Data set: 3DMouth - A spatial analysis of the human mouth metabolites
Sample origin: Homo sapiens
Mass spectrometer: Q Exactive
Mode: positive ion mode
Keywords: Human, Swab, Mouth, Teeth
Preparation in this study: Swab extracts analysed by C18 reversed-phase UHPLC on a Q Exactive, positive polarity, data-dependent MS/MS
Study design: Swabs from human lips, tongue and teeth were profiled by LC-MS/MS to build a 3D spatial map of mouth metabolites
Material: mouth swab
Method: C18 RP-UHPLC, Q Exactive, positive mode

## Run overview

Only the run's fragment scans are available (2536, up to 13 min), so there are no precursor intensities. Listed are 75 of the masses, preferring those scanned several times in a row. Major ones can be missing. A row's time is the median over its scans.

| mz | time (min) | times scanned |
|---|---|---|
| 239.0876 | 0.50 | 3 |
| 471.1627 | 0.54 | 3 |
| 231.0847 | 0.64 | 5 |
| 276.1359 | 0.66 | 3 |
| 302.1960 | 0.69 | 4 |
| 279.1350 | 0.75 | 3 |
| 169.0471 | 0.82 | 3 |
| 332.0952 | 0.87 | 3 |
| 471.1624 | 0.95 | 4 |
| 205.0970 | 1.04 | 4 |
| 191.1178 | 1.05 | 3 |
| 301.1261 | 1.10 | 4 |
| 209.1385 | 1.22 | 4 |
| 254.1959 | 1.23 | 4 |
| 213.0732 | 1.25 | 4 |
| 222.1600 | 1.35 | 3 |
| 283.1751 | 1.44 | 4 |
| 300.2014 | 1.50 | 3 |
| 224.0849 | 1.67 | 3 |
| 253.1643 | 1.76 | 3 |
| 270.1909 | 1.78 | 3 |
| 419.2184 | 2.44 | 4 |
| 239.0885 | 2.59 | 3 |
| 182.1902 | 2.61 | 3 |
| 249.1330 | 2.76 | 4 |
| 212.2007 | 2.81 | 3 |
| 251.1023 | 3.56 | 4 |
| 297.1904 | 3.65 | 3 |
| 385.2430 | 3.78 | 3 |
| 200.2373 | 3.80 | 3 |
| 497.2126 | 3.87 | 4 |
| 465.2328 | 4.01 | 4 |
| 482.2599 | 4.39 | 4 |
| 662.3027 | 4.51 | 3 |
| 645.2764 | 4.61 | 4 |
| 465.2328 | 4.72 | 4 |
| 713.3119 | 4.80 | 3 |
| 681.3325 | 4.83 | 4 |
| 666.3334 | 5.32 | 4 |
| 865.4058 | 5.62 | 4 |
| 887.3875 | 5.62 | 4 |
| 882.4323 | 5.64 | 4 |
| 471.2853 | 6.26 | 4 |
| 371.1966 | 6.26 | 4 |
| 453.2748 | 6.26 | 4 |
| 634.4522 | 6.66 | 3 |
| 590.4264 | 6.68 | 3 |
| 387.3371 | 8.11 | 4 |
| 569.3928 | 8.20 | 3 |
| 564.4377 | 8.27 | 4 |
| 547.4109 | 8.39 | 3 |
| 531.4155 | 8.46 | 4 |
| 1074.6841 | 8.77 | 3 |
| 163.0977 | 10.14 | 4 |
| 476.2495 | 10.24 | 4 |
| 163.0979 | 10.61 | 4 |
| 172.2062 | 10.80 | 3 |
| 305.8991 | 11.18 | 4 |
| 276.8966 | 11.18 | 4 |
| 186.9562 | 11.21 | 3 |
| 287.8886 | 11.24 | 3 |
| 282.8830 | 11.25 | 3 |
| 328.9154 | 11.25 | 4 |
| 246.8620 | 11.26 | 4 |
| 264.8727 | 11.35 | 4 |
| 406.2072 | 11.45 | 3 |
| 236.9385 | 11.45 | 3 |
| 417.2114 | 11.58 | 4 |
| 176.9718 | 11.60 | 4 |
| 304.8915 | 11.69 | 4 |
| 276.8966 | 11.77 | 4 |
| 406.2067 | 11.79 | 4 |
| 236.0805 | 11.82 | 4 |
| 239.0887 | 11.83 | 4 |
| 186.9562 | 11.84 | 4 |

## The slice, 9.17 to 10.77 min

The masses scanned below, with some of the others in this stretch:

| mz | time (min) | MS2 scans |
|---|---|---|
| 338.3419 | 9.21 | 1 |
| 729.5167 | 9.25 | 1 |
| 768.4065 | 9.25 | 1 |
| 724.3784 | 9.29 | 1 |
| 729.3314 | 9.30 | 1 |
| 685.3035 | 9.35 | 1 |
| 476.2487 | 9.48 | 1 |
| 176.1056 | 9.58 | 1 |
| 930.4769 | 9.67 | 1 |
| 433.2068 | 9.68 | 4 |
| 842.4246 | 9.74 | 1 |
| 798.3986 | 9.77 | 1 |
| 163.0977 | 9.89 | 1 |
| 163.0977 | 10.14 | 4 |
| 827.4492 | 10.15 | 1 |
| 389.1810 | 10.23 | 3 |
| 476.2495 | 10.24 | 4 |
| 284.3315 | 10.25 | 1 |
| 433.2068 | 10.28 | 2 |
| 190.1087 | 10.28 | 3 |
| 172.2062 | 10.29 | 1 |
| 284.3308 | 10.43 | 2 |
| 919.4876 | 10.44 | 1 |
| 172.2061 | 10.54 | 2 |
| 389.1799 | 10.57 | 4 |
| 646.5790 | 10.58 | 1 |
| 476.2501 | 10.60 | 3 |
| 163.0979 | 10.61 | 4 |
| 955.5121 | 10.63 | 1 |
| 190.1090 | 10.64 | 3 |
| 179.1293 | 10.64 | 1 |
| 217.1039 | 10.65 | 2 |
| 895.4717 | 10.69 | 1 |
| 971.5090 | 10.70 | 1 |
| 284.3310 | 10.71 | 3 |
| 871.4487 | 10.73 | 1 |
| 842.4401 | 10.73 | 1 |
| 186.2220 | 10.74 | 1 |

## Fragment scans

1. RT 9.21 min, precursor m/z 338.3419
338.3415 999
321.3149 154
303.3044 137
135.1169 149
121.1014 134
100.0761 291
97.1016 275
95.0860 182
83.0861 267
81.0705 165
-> Ion C22H44NO+, likely [M+H]+ of C22H43NO; structure open.
Assigned peaks:
- 81.0705 = C6H9+
- 83.0861 = C6H11+
- 95.0860 = C7H11+
- 97.1016 = C7H13+
- 100.0761 = C5H10NO+
- 121.1014 = C9H13+
- 135.1169 = C10H15+
- 303.3044 = C22H39+
- 321.3149 = C22H41O+
- 338.3415 = precursor

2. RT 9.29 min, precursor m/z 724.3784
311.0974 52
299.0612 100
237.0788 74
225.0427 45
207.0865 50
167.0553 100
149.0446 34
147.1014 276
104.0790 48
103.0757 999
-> Formula candidates: C33H58NO16+ 0.17.

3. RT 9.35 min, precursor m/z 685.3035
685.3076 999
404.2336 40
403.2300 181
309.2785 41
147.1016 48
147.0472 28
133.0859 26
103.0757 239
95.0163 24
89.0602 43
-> Low-mass fragments fit 89.0602 C4H9O2+.

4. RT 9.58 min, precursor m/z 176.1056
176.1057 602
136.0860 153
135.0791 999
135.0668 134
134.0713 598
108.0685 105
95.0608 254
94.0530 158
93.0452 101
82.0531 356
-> Not annotated.

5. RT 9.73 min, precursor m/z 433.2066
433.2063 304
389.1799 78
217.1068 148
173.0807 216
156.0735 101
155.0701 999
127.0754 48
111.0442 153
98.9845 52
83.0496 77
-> [M+H]+ of C20H32O10; best candidate, uncertain: 1,4,7,14,17,20-hexaoxacyclohexacosane-8,13,21,26-tetrone, O=C1CCCCC(=O)OCCOCCOC(=O)CCCCC(=O)OCCOCCO1.
Assigned peaks:
- 83.0496 = C5H7O+
- 111.0442 = C6H7O2+
- 127.0754 = C7H11O2+
- 389.1799 = C18H29O9+
- 433.2063 = precursor
Candidates for C20H32O10 [M+H]+, with the chance of each:
- 1,4,7,14,17,20-hexaoxacyclohexacosane-8,13,21,26-tetrone, O=C1CCCCC(=O)OCCOCCOC(=O)CCCCC(=O)OCCOCCO1 0.67
- something else 0.33

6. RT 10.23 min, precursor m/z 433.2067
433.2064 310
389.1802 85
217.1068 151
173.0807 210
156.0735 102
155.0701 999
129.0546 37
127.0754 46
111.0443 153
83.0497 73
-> [M+H]+ of C20H32O10; best candidate, uncertain: 1,4,7,14,17,20-hexaoxacyclohexacosane-8,13,21,26-tetrone, O=C1CCCCC(=O)OCCOCCOC(=O)CCCCC(=O)OCCOCCO1.
Assigned peaks:
- 83.0497 = C5H7O+
- 111.0443 = C6H7O2+
- 127.0754 = C7H11O2+
- 389.1802 = C18H29O9+
- 433.2064 = precursor
Candidates for C20H32O10 [M+H]+, with the chance of each:
- 1,4,7,14,17,20-hexaoxacyclohexacosane-8,13,21,26-tetrone, O=C1CCCCC(=O)OCCOCCOC(=O)CCCCC(=O)OCCOCCO1 0.67
- something else 0.33

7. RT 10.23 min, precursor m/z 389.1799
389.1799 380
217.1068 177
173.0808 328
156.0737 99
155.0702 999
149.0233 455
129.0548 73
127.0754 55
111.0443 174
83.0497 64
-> [M+H]+ of C18H28O9; best candidate, uncertain: 1,4,7,14,17-pentaoxacyclotricosane-8,13,18,23-tetrone, O=C1CCCCC(=O)OCCOC(=O)CCCCC(=O)OCCOCCO1.
Assigned peaks:
- 83.0497 = C5H7O+
- 111.0443 = C6H7O2+
- 127.0754 = C7H11O2+
- 129.0548 = C6H9O3+
- 149.0233 = C8H5O3+
- 389.1799 = precursor
Candidates for C18H28O9 [M+H]+, with the chance of each:
- 1,4,7,14,17-pentaoxacyclotricosane-8,13,18,23-tetrone, O=C1CCCCC(=O)OCCOC(=O)CCCCC(=O)OCCOCCO1 0.65
- something else 0.35

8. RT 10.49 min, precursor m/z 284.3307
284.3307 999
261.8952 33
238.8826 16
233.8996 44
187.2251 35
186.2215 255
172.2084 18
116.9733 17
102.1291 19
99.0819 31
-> Ion formula probably C19H42N+. A better scan would help confirm this.
Assigned peaks:
- 102.1291 = C6H16N+
- 186.2215 = C12H28N+
- 284.3307 = precursor

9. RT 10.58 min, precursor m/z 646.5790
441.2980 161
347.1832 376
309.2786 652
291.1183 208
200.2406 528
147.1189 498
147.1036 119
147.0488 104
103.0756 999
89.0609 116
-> Ion formula probably C41H76NO4+.
Assigned peaks:
- 103.0756 = C5H11O2+
- 309.2786 = C20H37O2+

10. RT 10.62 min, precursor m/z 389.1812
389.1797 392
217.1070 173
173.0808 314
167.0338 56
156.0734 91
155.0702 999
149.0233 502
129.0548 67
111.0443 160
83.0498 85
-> [M+H]+ of C18H28O9; best candidate, uncertain: 1,4,7,14,17-pentaoxacyclotricosane-8,13,18,23-tetrone, O=C1CCCCC(=O)OCCOC(=O)CCCCC(=O)OCCOCCO1.
Assigned peaks:
- 83.0498 = C5H7O+
- 111.0443 = C6H7O2+
- 129.0548 = C6H9O3+
- 149.0233 = C8H5O3+
- 167.0338 = C8H7O4+
- 389.1797 = precursor
Candidates for C18H28O9 [M+H]+, with the chance of each:
- 1,4,7,14,17-pentaoxacyclotricosane-8,13,18,23-tetrone, O=C1CCCCC(=O)OCCOC(=O)CCCCC(=O)OCCOCCO1 0.65
- something else 0.35

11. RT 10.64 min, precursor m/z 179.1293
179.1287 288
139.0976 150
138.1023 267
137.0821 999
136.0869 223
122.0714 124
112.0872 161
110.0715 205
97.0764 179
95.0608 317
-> The ion is C9H15N4+. A better scan would help confirm this.
Assigned peaks:
- 95.0608 = C5H7N2+
- 97.0764 = C5H9N2+
- 110.0715 = C5H8N3+
- 112.0872 = C5H10N3+
- 122.0714 = C6H8N3+
- 136.0869 = C7H10N3+
- 137.0821 = C6H9N4+
- 138.1023 = C7H12N3+
- 139.0976 = C6H11N4+
- 179.1287 = precursor

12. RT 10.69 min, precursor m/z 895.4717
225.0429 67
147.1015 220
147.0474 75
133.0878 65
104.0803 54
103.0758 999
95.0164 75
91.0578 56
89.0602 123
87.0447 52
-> Low-mass fragments fit 89.0602 C4H9O2+, 87.0447 C4H7O2+.

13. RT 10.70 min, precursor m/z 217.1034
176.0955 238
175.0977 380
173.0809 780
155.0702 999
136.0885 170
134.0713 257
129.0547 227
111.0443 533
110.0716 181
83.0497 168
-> No annotation.

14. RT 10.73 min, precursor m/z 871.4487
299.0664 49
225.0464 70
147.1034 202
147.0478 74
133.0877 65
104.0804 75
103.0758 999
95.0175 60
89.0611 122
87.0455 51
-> Low-mass fragments fit 89.0611 C4H9O2+, 87.0455 C4H7O2+.

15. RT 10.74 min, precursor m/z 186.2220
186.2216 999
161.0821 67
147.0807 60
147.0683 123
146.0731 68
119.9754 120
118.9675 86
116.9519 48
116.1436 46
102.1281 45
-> Ion formula probably C12H28N+. May be an in-source fragment.

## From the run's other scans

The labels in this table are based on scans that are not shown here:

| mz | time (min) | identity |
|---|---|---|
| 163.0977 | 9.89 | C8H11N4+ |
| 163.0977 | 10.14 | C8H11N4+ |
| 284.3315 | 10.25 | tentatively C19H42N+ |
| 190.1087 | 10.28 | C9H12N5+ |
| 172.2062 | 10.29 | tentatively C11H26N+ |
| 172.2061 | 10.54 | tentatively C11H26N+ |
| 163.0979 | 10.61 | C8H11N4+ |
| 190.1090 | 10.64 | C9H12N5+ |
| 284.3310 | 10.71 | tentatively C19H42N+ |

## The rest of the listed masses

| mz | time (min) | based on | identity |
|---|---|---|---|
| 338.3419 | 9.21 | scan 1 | probably C22H43NO [M+H]+ |
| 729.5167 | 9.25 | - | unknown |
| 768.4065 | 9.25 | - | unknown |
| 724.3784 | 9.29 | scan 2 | unknown |
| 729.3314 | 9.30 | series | likely an ethoxylated polymer, in a series 44.026 Da apart in neutral mass |
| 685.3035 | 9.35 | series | likely an ethoxylated polymer, in a series 44.026 Da apart in neutral mass |
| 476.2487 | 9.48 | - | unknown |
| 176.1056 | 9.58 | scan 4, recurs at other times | unknown (perhaps background, or a peak's tail) |
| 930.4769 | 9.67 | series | likely an ethoxylated polymer, in a series 44.026 Da apart in neutral mass |
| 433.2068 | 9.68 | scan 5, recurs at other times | tentatively 1,4,7,14,17,20-hexaoxacyclohexacosane-8,13,21,26-tetrone, C20H32O10 [M+H]+, usually a lab contaminant (perhaps background, or a peak's tail) |
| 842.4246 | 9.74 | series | likely an ethoxylated polymer, in a series 44.026 Da apart in neutral mass |
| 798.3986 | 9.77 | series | likely an ethoxylated polymer, in a series 44.026 Da apart in neutral mass |
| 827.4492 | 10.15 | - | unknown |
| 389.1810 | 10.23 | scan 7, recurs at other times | tentatively 1,4,7,14,17-pentaoxacyclotricosane-8,13,18,23-tetrone, C18H28O9 [M+H]+, usually a lab contaminant (perhaps background, or a peak's tail) |
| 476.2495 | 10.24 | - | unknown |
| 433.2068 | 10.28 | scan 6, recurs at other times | tentatively 1,4,7,14,17,20-hexaoxacyclohexacosane-8,13,21,26-tetrone, C20H32O10 [M+H]+, usually a lab contaminant (perhaps background, or a peak's tail) |
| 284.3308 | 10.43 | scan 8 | tentatively C19H42N+ |
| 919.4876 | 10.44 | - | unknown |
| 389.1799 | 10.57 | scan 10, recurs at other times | tentatively 1,4,7,14,17-pentaoxacyclotricosane-8,13,18,23-tetrone, C18H28O9 [M+H]+, usually a lab contaminant (perhaps background, or a peak's tail) |
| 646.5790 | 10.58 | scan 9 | tentatively C41H76NO4+ |
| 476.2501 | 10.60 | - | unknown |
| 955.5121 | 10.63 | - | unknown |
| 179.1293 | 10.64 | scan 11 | probably C9H15N4+ |
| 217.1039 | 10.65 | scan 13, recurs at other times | unknown (perhaps background, or a peak's tail) |
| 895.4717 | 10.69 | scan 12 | unknown |
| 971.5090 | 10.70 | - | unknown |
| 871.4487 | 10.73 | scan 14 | unknown |
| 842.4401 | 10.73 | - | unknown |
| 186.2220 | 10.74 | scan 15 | tentatively C12H28N+ |